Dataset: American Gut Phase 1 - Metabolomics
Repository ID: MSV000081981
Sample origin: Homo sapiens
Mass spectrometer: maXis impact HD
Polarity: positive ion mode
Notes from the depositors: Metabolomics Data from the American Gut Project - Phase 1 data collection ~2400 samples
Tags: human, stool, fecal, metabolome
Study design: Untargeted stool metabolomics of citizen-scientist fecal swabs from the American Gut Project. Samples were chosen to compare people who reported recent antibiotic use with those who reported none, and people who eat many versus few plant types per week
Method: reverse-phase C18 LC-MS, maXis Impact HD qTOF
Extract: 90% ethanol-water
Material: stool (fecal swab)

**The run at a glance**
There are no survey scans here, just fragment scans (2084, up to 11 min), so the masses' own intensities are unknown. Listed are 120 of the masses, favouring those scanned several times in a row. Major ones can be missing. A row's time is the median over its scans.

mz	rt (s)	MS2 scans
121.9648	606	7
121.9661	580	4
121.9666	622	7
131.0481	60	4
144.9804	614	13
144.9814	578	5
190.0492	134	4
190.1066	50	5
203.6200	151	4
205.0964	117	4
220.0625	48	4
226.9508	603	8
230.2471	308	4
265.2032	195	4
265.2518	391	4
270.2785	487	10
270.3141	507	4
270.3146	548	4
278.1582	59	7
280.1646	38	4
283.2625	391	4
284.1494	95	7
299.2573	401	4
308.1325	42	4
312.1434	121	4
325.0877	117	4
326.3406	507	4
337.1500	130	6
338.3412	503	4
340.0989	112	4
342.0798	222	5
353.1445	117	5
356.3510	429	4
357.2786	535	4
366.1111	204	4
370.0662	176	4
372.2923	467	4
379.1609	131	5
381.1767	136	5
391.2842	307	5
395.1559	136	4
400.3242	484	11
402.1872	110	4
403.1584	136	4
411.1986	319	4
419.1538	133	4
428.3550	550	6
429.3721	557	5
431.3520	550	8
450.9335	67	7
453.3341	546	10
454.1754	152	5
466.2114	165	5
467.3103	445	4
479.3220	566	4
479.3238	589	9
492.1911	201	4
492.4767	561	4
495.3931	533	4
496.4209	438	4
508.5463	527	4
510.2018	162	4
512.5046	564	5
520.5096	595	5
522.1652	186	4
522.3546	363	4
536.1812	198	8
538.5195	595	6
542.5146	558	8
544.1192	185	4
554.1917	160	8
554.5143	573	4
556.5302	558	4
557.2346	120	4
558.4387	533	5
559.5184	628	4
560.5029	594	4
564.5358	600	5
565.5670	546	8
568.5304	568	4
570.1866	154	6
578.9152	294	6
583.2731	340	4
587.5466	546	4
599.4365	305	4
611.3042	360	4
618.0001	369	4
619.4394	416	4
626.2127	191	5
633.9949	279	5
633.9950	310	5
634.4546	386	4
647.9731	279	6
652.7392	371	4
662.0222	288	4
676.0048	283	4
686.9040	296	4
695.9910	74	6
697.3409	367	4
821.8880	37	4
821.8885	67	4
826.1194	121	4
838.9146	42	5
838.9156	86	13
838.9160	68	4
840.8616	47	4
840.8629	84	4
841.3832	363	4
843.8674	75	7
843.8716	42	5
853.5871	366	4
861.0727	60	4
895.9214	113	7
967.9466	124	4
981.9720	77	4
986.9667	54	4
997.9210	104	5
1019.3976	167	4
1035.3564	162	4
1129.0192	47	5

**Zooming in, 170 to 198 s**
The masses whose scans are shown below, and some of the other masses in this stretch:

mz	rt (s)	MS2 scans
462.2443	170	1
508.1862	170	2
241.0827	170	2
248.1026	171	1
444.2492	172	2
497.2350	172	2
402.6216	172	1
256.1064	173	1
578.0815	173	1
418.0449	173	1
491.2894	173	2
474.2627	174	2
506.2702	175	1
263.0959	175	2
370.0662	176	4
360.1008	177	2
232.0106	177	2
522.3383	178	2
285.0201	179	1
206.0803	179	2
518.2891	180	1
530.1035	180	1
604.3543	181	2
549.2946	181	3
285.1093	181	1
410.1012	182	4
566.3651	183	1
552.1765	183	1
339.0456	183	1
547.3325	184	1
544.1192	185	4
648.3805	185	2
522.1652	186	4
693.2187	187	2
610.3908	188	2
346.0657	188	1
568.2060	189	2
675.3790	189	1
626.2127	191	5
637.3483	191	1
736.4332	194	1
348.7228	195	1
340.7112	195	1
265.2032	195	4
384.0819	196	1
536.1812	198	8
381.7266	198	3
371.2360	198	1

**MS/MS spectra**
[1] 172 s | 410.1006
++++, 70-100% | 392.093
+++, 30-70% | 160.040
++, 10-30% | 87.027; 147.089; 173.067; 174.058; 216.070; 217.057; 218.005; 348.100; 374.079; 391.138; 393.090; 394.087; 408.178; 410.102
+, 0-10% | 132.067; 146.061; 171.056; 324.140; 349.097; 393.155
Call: Precursor loses 2 H2O to 374.079. Candidate ion formulas, none certain: C20H19F3NO3S+ 0.14.

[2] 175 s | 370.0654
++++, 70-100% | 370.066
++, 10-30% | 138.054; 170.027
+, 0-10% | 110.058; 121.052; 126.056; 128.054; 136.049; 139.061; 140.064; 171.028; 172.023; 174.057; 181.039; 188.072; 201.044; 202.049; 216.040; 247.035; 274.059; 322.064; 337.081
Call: C15H14F2N3O4S+; most likely C15H13F2N3O4S as [M+H]+. No structure assigned.
Peaks:
126.056 = C3H9FNO3+
136.049 = C6H6N3O+
138.054 = C7H8NO2+
172.023 = C4H8F2NO2S+
274.059 = C13H9FN3O3+
370.066 = precursor

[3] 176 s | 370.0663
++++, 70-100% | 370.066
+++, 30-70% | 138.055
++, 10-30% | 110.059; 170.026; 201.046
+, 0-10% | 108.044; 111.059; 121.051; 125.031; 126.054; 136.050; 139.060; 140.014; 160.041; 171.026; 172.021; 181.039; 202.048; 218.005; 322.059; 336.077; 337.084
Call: C15H14F2N3O4S+; most likely C15H13F2N3O4S as [M+H]+. No structure assigned.
Peaks:
110.059 = C6H8NO+
126.054 = C6H8NO2+
136.050 = C6H6N3O+
337.084 = C15H13F2N3O4+•
370.066 = precursor

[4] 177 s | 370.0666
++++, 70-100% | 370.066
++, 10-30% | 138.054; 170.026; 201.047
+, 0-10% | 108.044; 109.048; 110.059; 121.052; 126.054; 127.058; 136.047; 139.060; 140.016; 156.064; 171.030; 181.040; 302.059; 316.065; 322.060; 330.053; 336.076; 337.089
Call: C15H14F2N3O4S+; most likely C15H13F2N3O4S as [M+H]+. No structure assigned.
Peaks:
110.059 = C6H8NO+
126.054 = C6H8NO2+
138.054 = C7H8NO2+
322.060 = C14H10F2N3O4+
336.076 = C15H12F2N3O4+
370.066 = precursor

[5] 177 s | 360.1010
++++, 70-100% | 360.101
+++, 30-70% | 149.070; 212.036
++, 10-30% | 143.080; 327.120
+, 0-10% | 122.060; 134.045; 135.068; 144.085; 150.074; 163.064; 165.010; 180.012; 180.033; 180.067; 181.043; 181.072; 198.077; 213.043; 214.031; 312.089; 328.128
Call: [M+H]+ of C17H17N3O4S, probably Omeprazole sulfide 5-carboxylic acid, COc1ccc2nc(SCc3ncc(C(=O)O)c(OC)c3C)[nH]c2c1.
Ranked candidates for C17H17N3O4S [M+H]+:
Omeprazole sulfide 5-carboxylic acid, COc1ccc2nc(SCc3ncc(C(=O)O)c(OC)c3C)[nH]c2c1: 0.89
other: 0.11
Peaks:
122.060 = C7H8NO+
134.045 = C4H8NO4+
143.080 = C6H11N2O2+
149.070 = C8H9N2O+ (*c1nc2ccc(OC)cc2[nH]1)
165.010 = C7H5N2OS+
180.067 = C12H8N2+•
181.043 = C8H9N2OS+ (*Sc1nc2ccc(OC)cc2[nH]1)
181.072 = C9H11NO3+•
212.036 = C9H10NO3S+ (*SCc1ncc(C(=O)O)c(OC)c1C)
214.031 = C12H8NOS+
327.120 = C17H17N3O4+•
328.128 = C17H18N3O4+
360.101 = precursor

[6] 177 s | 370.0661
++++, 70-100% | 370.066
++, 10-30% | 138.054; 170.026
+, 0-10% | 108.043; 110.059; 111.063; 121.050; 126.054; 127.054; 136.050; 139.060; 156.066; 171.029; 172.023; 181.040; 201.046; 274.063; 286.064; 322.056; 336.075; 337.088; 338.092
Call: C15H14F2N3O4S+; most likely C15H13F2N3O4S as [M+H]+. No structure assigned.
Peaks:
108.043 = C6H6NO+
110.059 = C6H8NO+
126.054 = C6H8NO2+
138.054 = C7H8NO2+
336.075 = C15H12F2N3O4+
370.066 = precursor

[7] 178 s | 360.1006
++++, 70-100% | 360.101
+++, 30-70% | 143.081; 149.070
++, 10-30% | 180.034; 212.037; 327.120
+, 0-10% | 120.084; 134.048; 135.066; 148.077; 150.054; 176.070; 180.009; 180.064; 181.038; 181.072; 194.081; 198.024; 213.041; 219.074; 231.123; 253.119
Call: [M+H]+ of C17H17N3O4S, probably Omeprazole sulfide 5-carboxylic acid, COc1ccc2nc(SCc3ncc(C(=O)O)c(OC)c3C)[nH]c2c1.
Ranked candidates for C17H17N3O4S [M+H]+:
Omeprazole sulfide 5-carboxylic acid, COc1ccc2nc(SCc3ncc(C(=O)O)c(OC)c3C)[nH]c2c1: 0.79
COC(=O)c1c[nH]c(CSc2nc3ccc(OC)cc3[nH]2)c(C)c1=O (in silico): 0.03
other: 0.18
Peaks:
143.081 = C6H11N2O2+
149.070 = C8H9N2O+ (*c1nc2ccc(OC)cc2[nH]1)
150.054 = C8H8NO2+
176.070 = C10H10NO2+
180.009 = C8H6NO2S+
180.034 = C8H8N2OS+•
180.064 = C9H10NO3+ (*Cc1ncc(C(=O)O)c(OC)c1C)
181.072 = C9H11NO3+•
198.024 = C11H6N2S+•
212.037 = C9H10NO3S+ (*SCc1ncc(C(=O)O)c(OC)c1C)
219.074 = C11H11N2O3+
327.120 = C17H17N3O4+•

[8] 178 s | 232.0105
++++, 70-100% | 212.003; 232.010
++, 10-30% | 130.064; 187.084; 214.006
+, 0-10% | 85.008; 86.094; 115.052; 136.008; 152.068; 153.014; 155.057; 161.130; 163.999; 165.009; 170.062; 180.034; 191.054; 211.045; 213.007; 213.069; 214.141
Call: Precursor loses HF to 212.003.

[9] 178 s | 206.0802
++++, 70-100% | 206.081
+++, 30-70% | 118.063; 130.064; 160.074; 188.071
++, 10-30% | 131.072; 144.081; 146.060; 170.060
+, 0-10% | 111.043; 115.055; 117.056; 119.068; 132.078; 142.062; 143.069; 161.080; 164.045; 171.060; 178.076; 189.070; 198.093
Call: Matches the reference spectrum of Indolelactic acid. Formula C11H11NO3, ion [M+H]+, structure O=C(O)C(O)Cc1c[nH]c2ccccc12.
Peaks:
130.064 = C9H8N+ indolylmethyl (quinolinium)
131.072 = C9H9N+•
146.060 = C9H8NO+
170.060 = C11H8NO+
188.071 = C11H10NO2+
206.081 = precursor

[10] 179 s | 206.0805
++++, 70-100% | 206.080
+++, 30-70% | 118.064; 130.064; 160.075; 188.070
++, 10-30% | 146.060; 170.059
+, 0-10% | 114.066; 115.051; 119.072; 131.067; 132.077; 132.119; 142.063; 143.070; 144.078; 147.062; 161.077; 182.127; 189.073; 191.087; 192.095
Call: Putatively Indolelactic acid (C11H11NO3, [M+H]+): c1ccc2c(CC(O)C(=O)O)c[nH]c2c1.
Peaks:
118.064 = C8H8N+ (*c1c[nH]c2ccccc12)
130.064 = C9H8N+ indolylmethyl (quinolinium)
146.060 = C9H8NO+
160.075 = C10H10NO+
170.059 = C11H8NO+
188.070 = C11H10NO2+
206.080 = precursor

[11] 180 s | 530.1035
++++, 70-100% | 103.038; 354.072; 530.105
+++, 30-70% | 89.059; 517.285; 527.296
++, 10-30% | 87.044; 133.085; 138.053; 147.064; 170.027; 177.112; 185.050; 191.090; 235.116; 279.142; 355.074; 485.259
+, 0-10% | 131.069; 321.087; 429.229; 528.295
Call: Fragments with one fitting formula: 103.038 C4H7O3+, 89.059 C4H9O2+, 87.044 C4H7O2+. Possible markers: 89.059 (polyethylene glycol unit).

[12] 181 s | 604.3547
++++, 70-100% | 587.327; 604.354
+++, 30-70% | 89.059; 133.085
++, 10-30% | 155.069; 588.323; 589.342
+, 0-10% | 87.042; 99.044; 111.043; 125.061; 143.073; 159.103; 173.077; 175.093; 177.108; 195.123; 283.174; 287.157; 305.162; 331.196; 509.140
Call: Composition C26H54NO14+; not identified further.
Peaks:
89.059 = C4H9O2+
99.044 = C5H7O2+
111.043 = C6H7O2+
133.085 = C6H13O3+
155.069 = C8H11O3+
195.123 = C8H19O5+
587.327 = C26H51O14+
588.323 = C25H50NO14+
604.354 = precursor

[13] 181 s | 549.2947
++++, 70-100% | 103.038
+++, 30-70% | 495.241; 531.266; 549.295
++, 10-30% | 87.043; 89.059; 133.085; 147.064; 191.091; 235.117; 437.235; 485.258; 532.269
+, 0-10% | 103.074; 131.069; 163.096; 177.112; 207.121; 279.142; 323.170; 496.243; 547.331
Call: Fragments with one fitting formula: 103.038 C4H7O3+, 89.059 C4H9O2+, 87.043 C4H7O2+. Possible markers: 89.059 (polyethylene glycol unit).

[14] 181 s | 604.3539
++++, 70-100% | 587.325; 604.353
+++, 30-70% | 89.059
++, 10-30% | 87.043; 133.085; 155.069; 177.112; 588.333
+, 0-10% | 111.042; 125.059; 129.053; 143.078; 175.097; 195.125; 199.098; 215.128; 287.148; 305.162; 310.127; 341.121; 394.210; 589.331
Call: C26H54NO14+; most likely C26H50O14 as [M+NH4]+. No structure assigned.
Peaks:
87.043 = C4H7O2+
89.059 = C4H9O2+
125.059 = C7H9O2+
133.085 = C6H13O3+
155.069 = C8H11O3+
287.148 = C14H23O6+
310.127 = C15H20NO6+
587.325 = C26H51O14+
604.353 = precursor

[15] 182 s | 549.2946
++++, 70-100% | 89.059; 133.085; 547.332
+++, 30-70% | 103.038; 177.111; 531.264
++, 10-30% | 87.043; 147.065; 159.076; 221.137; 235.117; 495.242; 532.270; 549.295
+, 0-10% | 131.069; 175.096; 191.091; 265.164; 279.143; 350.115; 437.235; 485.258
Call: Fragments with one fitting formula: 159.076 C6H11N2O3+, 103.038 C4H7O3+, 89.059 C4H9O2+, 87.043 C4H7O2+. Possible markers: 89.059 (polyethylene glycol unit).

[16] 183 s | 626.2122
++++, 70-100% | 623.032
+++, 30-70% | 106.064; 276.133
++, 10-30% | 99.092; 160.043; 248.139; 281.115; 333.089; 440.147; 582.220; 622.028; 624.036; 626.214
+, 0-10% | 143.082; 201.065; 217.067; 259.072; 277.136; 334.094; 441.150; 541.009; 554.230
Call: Precursor loses CO2 to 582.220. Fragments with one fitting formula: 106.064 C7H8N+.

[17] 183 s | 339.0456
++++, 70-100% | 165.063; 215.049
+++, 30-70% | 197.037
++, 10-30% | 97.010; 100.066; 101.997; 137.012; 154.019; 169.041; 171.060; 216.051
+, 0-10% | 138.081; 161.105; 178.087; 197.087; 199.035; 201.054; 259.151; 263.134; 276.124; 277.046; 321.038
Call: Unknown.

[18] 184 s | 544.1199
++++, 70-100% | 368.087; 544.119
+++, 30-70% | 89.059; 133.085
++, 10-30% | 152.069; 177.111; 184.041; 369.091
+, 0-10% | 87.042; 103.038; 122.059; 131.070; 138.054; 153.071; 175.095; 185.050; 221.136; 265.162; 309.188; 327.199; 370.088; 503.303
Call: Tentatively COc1ccnc(CSc2nc3cc(OC(F)F)ccc3n2C2OC(C(=O)O)C(O)C(O)C2O)c1OC or a related isomer (C22H23F2N3O9S, [M+H]+).
Ranked candidates for C22H23F2N3O9S [M+H]+:
COc1ccnc(CSc2nc3cc(OC(F)F)ccc3n2C2OC(C(=O)O)C(O)C(O)C2O)c1OC: 0.35
COc1ccnc(CSc2nc3ccc(OC(F)F)cc3n2C2OC(C(=O)O)C(O)C(O)C2O)c1OC (in silico): 0.05
other: 0.60
Peaks:
89.059 = C4H9O2+
103.038 = C4H7O3+
122.059 = C7H8NO+
131.070 = C6H11O3+
133.085 = C6H13O3+
138.054 = C7H8NO2+
152.069 = C8H10NO2+

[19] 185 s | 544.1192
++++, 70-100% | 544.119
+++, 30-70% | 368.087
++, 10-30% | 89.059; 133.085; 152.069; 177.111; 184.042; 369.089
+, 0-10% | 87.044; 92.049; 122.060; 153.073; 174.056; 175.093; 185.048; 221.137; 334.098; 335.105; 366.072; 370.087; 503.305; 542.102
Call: Tentatively COc1ccnc(CSc2nc3cc(OC(F)F)ccc3n2C2OC(C(=O)O)C(O)C(O)C2O)c1OC or a related isomer (C22H23F2N3O9S, [M+H]+).
Ranked candidates for C22H23F2N3O9S [M+H]+:
COc1ccnc(CSc2nc3cc(OC(F)F)ccc3n2C2OC(C(=O)O)C(O)C(O)C2O)c1OC: 0.35
COc1ccnc(CSc2nc3ccc(OC(F)F)cc3n2C2OC(C(=O)O)C(O)C(O)C2O)c1OC (in silico): 0.05
other: 0.60
Peaks:
89.059 = C4H9O2+
133.085 = C6H13O3+
152.069 = C8H10NO2+
544.119 = precursor

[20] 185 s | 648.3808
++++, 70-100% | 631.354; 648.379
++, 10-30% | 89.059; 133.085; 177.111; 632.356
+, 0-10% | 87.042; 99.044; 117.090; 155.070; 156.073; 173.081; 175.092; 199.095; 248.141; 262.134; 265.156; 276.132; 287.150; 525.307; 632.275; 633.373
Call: C28H58NO15+; most likely C28H54O15 as [M+NH4]+. No structure assigned.
Ranked candidates for C28H54O15 [M+NH4]+:
OCCOCCOCCOCCOCCOCCOC1COC2C(OCCOCCOCCOCCOCCO)COC12 (in silico): 0.08
O=C(O)CCCCC(=O)OCCOCCOCCOCCOCCOCCOCCOCCOCCOCCOCCO: 0.05
other: 0.87
Peaks:
89.059 = C4H9O2+
99.044 = C5H7O2+
117.090 = C6H13O2+
133.085 = C6H13O3+
155.070 = C8H11O3+
173.081 = C8H13O4+
199.095 = C10H15O4+
248.141 = C18H18N+
631.354 = C28H55O15+
648.379 = precursor

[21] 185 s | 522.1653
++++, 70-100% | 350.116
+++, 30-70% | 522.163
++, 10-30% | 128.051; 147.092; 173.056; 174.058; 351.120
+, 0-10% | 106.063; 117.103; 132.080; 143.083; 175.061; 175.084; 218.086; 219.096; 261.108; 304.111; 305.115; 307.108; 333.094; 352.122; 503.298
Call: C22H28N5O8S+; most likely C22H27N5O8S as [M+H]+. No structure assigned. Class: Carboxylic acids and derivatives.
Ranked candidates for C22H27N5O8S [M+H]+:
CC1(C)SC(CNC(=O)C(NC(=O)N2CCN(CC(=O)O)C(=O)C2=O)c2ccccc2)NC1C(=O)O (in silico): 0.19
other: 0.81
Peaks:
128.051 = C6H10NS+
132.080 = C9H10N+
173.056 = C6H9N2O4+
174.058 = C7H12NO2S+
350.116 = C16H20N3O4S+
522.163 = precursor

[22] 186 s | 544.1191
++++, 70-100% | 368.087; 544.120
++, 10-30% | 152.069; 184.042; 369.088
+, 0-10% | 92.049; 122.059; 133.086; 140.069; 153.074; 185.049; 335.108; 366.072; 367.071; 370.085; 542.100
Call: Tentatively COc1ccnc(CSc2nc3cc(OC(F)F)ccc3n2C2OC(C(=O)O)C(O)C(O)C2O)c1OC or a related isomer (C22H23F2N3O9S, [M+H]+). A better scan would help confirm this.
Ranked candidates for C22H23F2N3O9S [M+H]+:
COc1ccnc(CSc2nc3cc(OC(F)F)ccc3n2C2OC(C(=O)O)C(O)C(O)C2O)c1OC: 0.25
COc1ccnc(CSc2nc3ccc(OC(F)F)cc3n2C2OC(C(=O)O)C(O)C(O)C2O)c1OC (in silico): 0.04
other: 0.71
Peaks:
122.059 = C7H8NO+
152.069 = C8H10NO2+
544.120 = precursor

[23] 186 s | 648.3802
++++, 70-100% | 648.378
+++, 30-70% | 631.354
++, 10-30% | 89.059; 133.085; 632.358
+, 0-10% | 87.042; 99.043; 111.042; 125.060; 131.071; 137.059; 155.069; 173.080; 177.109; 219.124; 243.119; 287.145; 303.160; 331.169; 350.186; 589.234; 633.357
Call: C28H58NO15+; most likely C28H54O15 as [M+NH4]+. No structure assigned.
Ranked candidates for C28H54O15 [M+NH4]+:
OCCOCCOCCOCCOCCOCCOC1COC2C(OCCOCCOCCOCCOCCO)COC12 (in silico): 0.08
O=C(O)CCCCC(=O)OCCOCCOCCOCCOCCOCCOCCOCCOCCOCCOCCO: 0.05
other: 0.87
Peaks:
89.059 = C4H9O2+
99.043 = C5H7O2+
133.085 = C6H13O3+
137.059 = C8H9O2+
155.069 = C8H11O3+
173.080 = C8H13O4+
331.169 = C23H23O2+
631.354 = C28H55O15+
648.378 = precursor

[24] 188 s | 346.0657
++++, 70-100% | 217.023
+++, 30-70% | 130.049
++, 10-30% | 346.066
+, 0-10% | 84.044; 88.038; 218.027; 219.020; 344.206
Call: Precursor loses C5H7NO3 to 217.023. Fragments with one fitting formula: 130.049 C5H8NO3+, 88.038 C3H6NO2+, 84.044 C4H6NO+.

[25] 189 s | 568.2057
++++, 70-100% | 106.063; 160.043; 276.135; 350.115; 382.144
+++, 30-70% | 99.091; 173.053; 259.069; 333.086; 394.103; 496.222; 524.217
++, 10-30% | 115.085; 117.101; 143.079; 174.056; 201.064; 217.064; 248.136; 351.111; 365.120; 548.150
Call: Fragments with one fitting formula: 117.101 C5H13N2O+, 115.085 C5H11N2O+, 99.091 C5H11N2+.

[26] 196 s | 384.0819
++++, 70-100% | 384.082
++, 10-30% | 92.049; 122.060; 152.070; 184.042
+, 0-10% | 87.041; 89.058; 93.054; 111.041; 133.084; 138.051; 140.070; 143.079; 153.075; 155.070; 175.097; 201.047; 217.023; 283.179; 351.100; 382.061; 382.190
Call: C16H16F2N3O4S+; most likely C16H15F2N3O4S as [M+H]+. No structure assigned. Class: Benzimidazoles.
Ranked candidates for C16H15F2N3O4S [M+H]+:
COc1ccnc(CSn2cnc3c2CCC2=C3OC(F)(F)O2)c1OC: 0.16
COc1ccnc(CSc2nc3cc(OC(F)F)c(O)cc3[nH]2)c1OC (in silico): 0.09
Pantoprazole, COc1ccnc(CS(=O)c2nc3cc(OC(F)F)ccc3[nH]2)c1OC: 0.04
other: 0.71
Peaks:
92.049 = C6H6N+
140.070 = C7H10NO2+
351.100 = C16H15F2N3O4+•
384.082 = precursor

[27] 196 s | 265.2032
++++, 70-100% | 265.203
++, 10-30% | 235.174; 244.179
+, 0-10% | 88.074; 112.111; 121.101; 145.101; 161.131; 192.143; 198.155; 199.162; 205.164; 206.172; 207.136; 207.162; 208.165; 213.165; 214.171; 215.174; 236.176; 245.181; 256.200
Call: Fragments with one fitting formula: 112.111 C7H14N+, 88.074 C4H10NO+.

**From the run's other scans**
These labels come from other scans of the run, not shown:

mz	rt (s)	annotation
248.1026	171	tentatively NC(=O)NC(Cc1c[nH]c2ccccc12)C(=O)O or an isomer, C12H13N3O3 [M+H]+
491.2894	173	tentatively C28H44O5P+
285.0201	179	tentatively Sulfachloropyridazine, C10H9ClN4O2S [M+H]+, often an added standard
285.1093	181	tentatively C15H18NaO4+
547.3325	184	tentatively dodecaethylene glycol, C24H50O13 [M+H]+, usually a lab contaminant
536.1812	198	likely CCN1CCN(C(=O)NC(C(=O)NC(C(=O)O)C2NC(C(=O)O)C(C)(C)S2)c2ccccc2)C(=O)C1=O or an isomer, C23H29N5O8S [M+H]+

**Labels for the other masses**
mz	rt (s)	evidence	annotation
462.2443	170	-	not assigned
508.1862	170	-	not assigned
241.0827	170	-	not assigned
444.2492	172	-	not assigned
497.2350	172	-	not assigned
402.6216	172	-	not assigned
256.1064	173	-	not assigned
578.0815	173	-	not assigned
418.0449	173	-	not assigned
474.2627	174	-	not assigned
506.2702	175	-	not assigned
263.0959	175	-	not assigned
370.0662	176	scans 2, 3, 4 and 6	probably C15H13F2N3O4S [M+H]+
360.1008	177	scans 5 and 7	likely Omeprazole sulfide 5-carboxylic acid, C17H17N3O4S [M+H]+
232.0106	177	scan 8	not assigned
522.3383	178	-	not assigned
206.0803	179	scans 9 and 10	putatively Indolelactic acid, C11H11NO3 [M+H]+
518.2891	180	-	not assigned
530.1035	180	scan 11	not assigned
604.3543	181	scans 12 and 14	probably C26H50O14 [M+NH4]+
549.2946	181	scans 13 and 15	not assigned
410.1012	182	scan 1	not assigned
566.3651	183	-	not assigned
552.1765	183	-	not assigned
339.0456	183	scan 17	not assigned
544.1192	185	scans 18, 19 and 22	tentatively COc1ccnc(CSc2nc3cc(OC(F)F)ccc3n2C2OC(C(=O)O)C(O)C(O)C2O)c1OC or an isomer, C22H23F2N3O9S [M+H]+
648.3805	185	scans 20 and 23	probably C28H54O15 [M+NH4]+
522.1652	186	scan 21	probably C22H27N5O8S [M+H]+
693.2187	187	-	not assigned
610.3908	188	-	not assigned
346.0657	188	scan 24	not assigned
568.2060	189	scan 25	not assigned
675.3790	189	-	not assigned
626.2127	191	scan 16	not assigned
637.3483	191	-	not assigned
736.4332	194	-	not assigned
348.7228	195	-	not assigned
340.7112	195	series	likely an ethoxylated polymer, in a series with steps of C2H4O
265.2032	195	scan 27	not assigned
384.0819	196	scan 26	probably C16H15F2N3O4S [M+H]+
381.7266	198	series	likely an ethoxylated polymer, in a series with steps of C2H4O
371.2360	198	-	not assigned